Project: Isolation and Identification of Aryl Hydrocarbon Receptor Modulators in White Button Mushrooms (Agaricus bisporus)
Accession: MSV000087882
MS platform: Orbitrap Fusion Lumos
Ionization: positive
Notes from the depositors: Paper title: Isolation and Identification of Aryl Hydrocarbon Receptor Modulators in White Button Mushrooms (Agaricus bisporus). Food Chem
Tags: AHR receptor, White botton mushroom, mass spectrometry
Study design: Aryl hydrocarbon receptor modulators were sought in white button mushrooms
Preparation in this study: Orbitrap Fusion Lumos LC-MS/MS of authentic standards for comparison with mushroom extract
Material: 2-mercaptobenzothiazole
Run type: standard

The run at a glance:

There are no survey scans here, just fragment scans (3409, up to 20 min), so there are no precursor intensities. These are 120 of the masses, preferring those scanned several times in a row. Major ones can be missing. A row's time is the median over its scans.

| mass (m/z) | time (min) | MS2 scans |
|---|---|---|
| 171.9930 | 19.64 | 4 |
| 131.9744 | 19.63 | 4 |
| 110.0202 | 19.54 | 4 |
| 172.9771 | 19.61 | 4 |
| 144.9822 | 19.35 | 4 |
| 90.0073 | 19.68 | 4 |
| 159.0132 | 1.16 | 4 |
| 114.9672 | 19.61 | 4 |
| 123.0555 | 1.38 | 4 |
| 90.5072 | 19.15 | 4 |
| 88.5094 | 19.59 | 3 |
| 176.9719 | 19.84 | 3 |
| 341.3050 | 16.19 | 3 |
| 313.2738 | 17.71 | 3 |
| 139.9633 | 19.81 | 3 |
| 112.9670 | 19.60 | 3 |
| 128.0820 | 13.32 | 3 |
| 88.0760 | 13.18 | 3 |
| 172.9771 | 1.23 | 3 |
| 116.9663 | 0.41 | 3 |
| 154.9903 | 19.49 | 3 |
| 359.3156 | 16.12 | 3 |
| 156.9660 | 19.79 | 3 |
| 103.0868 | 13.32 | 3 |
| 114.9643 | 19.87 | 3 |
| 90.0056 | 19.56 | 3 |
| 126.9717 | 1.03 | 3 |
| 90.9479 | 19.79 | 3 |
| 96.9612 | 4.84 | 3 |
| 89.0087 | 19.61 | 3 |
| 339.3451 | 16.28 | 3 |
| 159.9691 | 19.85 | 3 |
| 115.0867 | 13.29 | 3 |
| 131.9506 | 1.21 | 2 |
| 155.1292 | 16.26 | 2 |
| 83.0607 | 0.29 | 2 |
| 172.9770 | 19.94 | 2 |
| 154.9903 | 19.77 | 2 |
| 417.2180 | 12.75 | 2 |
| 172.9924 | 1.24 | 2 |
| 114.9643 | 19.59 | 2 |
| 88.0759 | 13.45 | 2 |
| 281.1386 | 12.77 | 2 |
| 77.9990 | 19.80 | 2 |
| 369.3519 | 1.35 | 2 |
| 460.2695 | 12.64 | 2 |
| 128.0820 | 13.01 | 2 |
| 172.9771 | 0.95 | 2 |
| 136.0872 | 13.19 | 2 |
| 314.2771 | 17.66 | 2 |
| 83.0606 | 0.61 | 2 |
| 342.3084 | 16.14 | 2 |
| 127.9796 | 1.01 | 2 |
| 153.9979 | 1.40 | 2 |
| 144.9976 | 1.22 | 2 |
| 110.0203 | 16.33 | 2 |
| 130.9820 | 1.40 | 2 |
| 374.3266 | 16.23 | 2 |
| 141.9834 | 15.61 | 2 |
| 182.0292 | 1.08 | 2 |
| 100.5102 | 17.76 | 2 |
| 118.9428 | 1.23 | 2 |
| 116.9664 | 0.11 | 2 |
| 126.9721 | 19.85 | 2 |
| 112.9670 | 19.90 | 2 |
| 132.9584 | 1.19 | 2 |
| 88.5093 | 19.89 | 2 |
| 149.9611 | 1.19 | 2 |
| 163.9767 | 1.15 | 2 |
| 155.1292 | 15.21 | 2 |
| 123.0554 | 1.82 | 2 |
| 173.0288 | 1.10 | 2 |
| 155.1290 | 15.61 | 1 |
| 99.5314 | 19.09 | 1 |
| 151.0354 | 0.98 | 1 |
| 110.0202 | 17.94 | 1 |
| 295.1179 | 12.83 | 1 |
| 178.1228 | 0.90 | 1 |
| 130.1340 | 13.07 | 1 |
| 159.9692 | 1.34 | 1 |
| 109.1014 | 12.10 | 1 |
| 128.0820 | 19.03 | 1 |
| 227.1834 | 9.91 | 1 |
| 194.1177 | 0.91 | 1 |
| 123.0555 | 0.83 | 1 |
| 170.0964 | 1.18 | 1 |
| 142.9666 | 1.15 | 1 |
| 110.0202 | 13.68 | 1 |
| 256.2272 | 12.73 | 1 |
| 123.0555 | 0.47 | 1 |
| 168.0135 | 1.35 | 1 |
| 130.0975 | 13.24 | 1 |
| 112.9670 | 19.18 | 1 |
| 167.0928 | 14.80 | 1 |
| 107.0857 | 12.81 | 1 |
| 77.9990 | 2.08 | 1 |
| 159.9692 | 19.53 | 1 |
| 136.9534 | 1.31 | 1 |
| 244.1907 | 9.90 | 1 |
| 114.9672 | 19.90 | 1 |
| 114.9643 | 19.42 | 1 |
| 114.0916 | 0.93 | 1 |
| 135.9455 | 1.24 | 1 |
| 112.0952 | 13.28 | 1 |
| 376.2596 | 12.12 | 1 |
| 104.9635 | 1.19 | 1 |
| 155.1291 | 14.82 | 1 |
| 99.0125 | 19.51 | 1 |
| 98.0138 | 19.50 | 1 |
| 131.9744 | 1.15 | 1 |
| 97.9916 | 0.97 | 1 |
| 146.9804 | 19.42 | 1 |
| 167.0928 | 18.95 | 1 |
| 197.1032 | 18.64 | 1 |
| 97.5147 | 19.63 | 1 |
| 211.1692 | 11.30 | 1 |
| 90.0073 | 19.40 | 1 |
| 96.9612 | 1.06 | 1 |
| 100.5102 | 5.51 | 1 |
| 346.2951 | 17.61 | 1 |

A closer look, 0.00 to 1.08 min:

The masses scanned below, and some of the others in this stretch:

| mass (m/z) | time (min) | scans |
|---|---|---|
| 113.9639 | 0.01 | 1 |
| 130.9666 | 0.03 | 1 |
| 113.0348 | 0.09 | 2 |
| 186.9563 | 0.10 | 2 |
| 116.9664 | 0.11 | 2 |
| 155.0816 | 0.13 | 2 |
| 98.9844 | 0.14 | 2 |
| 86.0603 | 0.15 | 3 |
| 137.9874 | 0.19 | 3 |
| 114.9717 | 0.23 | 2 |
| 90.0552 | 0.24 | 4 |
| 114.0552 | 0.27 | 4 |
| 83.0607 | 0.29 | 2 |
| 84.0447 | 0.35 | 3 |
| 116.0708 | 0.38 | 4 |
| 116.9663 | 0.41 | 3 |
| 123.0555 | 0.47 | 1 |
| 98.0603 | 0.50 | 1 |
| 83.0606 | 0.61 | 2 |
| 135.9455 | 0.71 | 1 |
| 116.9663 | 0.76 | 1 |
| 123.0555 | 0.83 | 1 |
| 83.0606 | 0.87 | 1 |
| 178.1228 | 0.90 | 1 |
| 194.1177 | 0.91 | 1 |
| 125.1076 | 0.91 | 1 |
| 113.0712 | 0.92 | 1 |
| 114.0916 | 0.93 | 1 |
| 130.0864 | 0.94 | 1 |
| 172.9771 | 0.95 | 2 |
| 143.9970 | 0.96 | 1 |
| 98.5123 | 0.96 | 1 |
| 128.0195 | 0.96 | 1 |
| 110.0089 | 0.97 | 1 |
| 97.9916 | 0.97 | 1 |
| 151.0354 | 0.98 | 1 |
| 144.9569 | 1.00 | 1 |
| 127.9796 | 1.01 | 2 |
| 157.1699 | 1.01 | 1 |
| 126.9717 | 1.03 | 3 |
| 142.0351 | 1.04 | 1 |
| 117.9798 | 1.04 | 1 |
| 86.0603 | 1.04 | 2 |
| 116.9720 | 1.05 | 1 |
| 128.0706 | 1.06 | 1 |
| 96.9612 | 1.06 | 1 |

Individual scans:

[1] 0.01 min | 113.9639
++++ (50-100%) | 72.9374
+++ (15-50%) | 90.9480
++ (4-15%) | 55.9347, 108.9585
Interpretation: Probably not a sample metabolite as such: iron adduct ion, FeC2H4NO+.

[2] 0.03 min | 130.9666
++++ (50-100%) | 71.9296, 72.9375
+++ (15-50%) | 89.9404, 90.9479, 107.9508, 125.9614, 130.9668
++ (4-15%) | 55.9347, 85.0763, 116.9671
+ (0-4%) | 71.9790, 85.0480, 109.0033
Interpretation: Reads as inorganic or metal-containing ion.

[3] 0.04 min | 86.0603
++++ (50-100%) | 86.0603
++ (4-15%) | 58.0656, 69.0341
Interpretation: Ion C4H8NO+, likely [M+H]+ of C4H7NO; structure open.
Annotated peaks: 86.0603: C4H8NO+ precursor; 69.0341: C4H5O+; 58.0656: C3H8N+

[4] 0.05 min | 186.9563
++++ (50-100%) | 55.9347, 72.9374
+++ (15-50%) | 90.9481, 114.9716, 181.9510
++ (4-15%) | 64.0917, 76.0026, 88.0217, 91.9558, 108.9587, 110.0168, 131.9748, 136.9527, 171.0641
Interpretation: Reads as inorganic or metal-containing ion.

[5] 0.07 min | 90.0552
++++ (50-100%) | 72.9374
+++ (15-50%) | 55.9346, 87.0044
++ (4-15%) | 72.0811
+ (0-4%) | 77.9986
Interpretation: Best ion formula, uncertain: C3H8NO2+. Some main peaks are unassigned, so the spectrum may be mixed.

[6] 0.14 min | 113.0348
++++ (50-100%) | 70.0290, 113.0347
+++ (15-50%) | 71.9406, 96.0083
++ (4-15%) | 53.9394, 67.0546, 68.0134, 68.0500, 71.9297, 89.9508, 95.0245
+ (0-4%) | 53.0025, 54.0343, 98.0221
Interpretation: Likely Uracil, O=c1cc[nH]c(=O)[nH]1 (C4H4N2O2, [M+H]+). Class: Diazines.
Annotated peaks: 113.0347: C4H5N2O2+ precursor; 96.0083: C4H2NO2+; 95.0245: C4H3N2O+; 70.0290: C3H4NO+; 68.0134: C3H2NO+; 54.0343: C3H4N+; 53.0025: C3HO+
Ranked candidates for C4H4N2O2 [M+H]+: 72% Uracil, O=c1cc[nH]c(=O)[nH]1; 4% 4-iminooxazin-3-one, N=c1cco[nH]c1=O; 24% something else

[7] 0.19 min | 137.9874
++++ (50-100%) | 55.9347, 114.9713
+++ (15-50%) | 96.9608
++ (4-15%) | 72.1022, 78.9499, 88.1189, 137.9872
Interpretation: Reads as inorganic or metal-containing ion.

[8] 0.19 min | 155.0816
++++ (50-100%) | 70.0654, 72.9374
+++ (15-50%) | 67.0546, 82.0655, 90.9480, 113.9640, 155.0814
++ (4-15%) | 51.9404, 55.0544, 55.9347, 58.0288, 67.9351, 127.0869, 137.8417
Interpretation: Best ion formula, uncertain: C7H11N2O2+. Some main peaks are unassigned, so the spectrum may be mixed.

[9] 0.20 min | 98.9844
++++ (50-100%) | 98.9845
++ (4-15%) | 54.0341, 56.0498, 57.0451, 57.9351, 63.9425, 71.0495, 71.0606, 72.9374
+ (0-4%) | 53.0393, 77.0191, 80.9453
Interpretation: Reads as inorganic or metal-containing ion. A better scan would help confirm this.

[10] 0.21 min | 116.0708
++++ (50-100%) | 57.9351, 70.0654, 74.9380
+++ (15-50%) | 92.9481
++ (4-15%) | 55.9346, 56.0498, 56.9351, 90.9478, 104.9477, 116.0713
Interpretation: Tentatively Proline, O=C(O)C1CCCN1 (C5H9NO2, [M+H]+). Some main peaks are unassigned, so the spectrum may be mixed.

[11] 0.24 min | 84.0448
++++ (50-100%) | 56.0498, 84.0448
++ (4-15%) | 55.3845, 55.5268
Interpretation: Best ion formula, uncertain: C4H6NO+. A better scan would help confirm this.
Annotated peaks: 84.0448: C4H6NO+ precursor; 56.0498: C3H6N+

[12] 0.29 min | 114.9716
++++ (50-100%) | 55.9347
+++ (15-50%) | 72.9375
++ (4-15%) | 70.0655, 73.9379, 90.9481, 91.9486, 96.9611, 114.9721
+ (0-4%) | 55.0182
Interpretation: Reads as inorganic or metal-containing ion.

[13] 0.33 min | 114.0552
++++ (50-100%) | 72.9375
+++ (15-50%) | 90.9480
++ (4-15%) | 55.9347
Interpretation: Best ion formula, uncertain: C5H8NO2+. Some main peaks are unassigned, so the spectrum may be mixed.

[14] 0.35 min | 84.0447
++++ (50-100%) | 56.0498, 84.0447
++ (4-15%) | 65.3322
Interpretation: Ion C4H6NO+, likely [M+H]+ of C4H5NO; structure open. A better scan would help confirm this.
Annotated peaks: 84.0447: C4H6NO+ precursor; 56.0498: C3H6N+

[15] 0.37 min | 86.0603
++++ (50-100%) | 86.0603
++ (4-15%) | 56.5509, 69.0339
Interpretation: The ion is C4H8NO+. A better scan would help confirm this.
Annotated peaks: 86.0603: C4H8NO+ precursor; 69.0339: C4H5O+

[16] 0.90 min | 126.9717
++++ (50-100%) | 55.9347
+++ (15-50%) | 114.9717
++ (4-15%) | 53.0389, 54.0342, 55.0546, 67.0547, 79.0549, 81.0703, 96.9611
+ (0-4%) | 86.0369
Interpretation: Reads as inorganic or metal-containing ion.

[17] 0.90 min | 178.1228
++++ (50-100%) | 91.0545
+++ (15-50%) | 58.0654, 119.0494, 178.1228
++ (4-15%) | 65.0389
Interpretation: Ion C11H16NO+, likely [M+H]+ of C11H15NO; structure open.
Annotated peaks: 178.1228: C11H16NO+ precursor; 119.0494: C8H7O+; 91.0545: C7H7+; 65.0389: C5H5+; 58.0654: C3H8N+

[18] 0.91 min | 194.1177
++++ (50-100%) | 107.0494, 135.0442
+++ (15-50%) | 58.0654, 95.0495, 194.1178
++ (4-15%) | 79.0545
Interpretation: The ion is C11H16NO2+.
Annotated peaks: 194.1178: C11H16NO2+ precursor; 135.0442: C8H7O2+; 107.0494: C7H7O+; 95.0495: C6H7O+; 79.0545: C6H7+; 58.0654: C3H8N+
Ranked candidates for C11H16NO2 [M]+: 25% (4-carboxyphenyl)methyl-trimethylazanium, C[N+](C)(C)Cc1ccc(C(=O)O)cc1; 5% C[N+](C)(C)CC(=O)c1ccc(O)cc1 (in silico); 70% something else

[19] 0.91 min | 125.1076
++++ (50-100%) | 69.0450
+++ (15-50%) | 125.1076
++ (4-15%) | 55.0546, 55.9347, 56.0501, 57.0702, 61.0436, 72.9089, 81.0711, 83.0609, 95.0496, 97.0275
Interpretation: The ion is C7H13N2+.
Annotated peaks: 125.1076: C7H13N2+ precursor; 83.0609: C4H7N2+; 69.0450: C3H5N2+; 57.0702: C4H9+; 56.0501: C3H6N+; 55.0546: C4H7+

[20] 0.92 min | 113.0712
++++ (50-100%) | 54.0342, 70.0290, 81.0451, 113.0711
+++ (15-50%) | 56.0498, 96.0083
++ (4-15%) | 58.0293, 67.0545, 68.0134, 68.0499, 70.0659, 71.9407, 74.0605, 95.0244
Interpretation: Ion C5H9N2O+, likely [M+H]+ of C5H8N2O; structure open. A better scan would help confirm this.
Annotated peaks: 113.0711: C5H9N2O+ precursor; 81.0451: C4H5N2+; 74.0605: C3H8NO+; 70.0659: C4H8N+; 70.0290: C3H4NO+; 68.0499: C4H6N+; 68.0134: C3H2NO+; 58.0293: C2H4NO+; 56.0498: C3H6N+; 54.0342: C3H4N+

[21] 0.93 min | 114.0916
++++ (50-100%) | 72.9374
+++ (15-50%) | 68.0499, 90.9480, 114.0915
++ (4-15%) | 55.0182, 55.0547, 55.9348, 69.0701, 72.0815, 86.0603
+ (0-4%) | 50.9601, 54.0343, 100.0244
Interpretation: Ion C6H12NO+, likely [M+H]+ of C6H11NO; structure open. Some main peaks are unassigned, so the spectrum may be mixed.

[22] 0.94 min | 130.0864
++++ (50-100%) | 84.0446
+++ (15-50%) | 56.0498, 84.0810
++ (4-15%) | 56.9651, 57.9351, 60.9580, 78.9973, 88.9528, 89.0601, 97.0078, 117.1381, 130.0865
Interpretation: The ion is C6H12NO2+.
Annotated peaks: 130.0865: C6H12NO2+ precursor; 89.0601: C4H9O2+; 84.0810: C5H10N+; 84.0446: C4H6NO+; 56.0498: C3H6N+

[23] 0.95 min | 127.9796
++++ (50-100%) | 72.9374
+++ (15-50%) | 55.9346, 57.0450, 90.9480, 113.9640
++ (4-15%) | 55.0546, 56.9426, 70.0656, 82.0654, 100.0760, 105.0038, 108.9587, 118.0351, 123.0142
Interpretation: Reads as inorganic or metal-containing ion.

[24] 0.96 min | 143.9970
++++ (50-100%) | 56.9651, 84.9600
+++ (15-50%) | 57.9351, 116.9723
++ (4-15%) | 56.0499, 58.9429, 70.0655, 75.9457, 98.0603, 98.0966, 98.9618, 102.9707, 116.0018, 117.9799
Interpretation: No annotation.

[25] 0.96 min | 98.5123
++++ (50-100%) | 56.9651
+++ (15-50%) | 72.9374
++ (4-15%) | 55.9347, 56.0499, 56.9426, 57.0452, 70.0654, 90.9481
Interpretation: No annotation.

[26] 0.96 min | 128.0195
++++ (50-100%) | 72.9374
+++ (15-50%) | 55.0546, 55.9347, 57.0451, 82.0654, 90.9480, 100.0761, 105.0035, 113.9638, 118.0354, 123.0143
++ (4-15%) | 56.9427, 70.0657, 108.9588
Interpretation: Fragments with one fitting formula: 57.0451 C2H5N2+.

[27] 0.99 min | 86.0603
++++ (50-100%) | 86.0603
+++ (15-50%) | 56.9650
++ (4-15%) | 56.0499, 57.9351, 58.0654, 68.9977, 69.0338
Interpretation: The ion is C4H8NO+. A better scan would help confirm this.

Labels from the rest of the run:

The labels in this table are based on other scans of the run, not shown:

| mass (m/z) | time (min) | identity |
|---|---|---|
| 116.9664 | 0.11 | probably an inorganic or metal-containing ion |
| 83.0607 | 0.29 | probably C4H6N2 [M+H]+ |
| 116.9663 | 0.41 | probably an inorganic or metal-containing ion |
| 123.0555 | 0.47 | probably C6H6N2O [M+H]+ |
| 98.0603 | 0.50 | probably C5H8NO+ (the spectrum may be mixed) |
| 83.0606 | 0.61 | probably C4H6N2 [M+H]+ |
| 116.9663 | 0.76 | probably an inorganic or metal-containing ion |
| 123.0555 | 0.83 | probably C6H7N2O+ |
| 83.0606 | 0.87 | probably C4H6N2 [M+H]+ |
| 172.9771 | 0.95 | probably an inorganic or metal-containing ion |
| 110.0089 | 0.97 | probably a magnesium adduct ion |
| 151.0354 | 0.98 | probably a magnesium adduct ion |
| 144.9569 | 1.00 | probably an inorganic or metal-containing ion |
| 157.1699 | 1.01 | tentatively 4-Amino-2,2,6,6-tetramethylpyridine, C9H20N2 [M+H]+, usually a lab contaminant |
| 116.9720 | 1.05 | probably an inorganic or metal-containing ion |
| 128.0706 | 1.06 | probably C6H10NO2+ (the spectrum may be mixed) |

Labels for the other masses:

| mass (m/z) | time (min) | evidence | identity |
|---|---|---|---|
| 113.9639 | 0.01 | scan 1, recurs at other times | probably an iron adduct ion (perhaps background, or a peak's tail) |
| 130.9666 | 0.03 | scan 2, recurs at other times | probably an inorganic or metal-containing ion (perhaps background, or a peak's tail) |
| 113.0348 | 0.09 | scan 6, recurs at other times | likely Uracil, C4H4N2O2 [M+H]+ (perhaps background, or a peak's tail) |
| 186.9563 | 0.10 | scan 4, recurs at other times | probably an inorganic or metal-containing ion (perhaps background, or a peak's tail) |
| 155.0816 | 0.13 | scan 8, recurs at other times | tentatively C7H11N2O2+ (the spectrum may be mixed) (perhaps background, or a peak's tail) |
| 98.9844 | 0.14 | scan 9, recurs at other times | probably an inorganic or metal-containing ion (perhaps background, or a peak's tail) |
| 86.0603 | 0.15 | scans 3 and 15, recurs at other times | probably C4H7NO [M+H]+ (perhaps background, or a peak's tail) |
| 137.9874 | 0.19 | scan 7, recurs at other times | probably an inorganic or metal-containing ion (perhaps background, or a peak's tail) |
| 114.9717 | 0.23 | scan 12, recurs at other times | probably an inorganic or metal-containing ion (perhaps background, or a peak's tail) |
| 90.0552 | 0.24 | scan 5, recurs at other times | tentatively C3H8NO2+ (the spectrum may be mixed) (perhaps background, or a peak's tail) |
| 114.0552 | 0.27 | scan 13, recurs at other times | tentatively C5H8NO2+ (the spectrum may be mixed) (perhaps background, or a peak's tail) |
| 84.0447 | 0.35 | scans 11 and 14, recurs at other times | probably C4H5NO [M+H]+ (perhaps background, or a peak's tail) |
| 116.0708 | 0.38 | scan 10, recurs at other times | tentatively Proline, C5H9NO2 [M+H]+ (the spectrum may be mixed) (perhaps background, or a peak's tail) |
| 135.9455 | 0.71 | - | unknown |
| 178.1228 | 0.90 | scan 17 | probably C11H15NO [M+H]+ |
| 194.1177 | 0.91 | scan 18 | C11H16NO2+ |
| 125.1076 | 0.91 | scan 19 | C7H13N2+ |
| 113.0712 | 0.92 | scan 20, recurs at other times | probably C5H8N2O [M+H]+ (perhaps background, or a peak's tail) |
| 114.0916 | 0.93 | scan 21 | probably C6H11NO [M+H]+ (the spectrum may be mixed) |
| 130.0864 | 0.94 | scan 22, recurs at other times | C6H12NO2+ (perhaps background, or a peak's tail) |
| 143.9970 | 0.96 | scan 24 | unknown |
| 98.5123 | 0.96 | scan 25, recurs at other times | unknown (perhaps background, or a peak's tail) |
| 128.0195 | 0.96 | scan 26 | unknown |
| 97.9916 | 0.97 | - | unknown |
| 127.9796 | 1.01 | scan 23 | probably an inorganic or metal-containing ion |
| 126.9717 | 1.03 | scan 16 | probably an inorganic or metal-containing ion |
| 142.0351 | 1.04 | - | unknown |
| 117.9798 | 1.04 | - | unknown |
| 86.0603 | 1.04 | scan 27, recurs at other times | probably C4H8NO+ (perhaps background, or a peak's tail) |
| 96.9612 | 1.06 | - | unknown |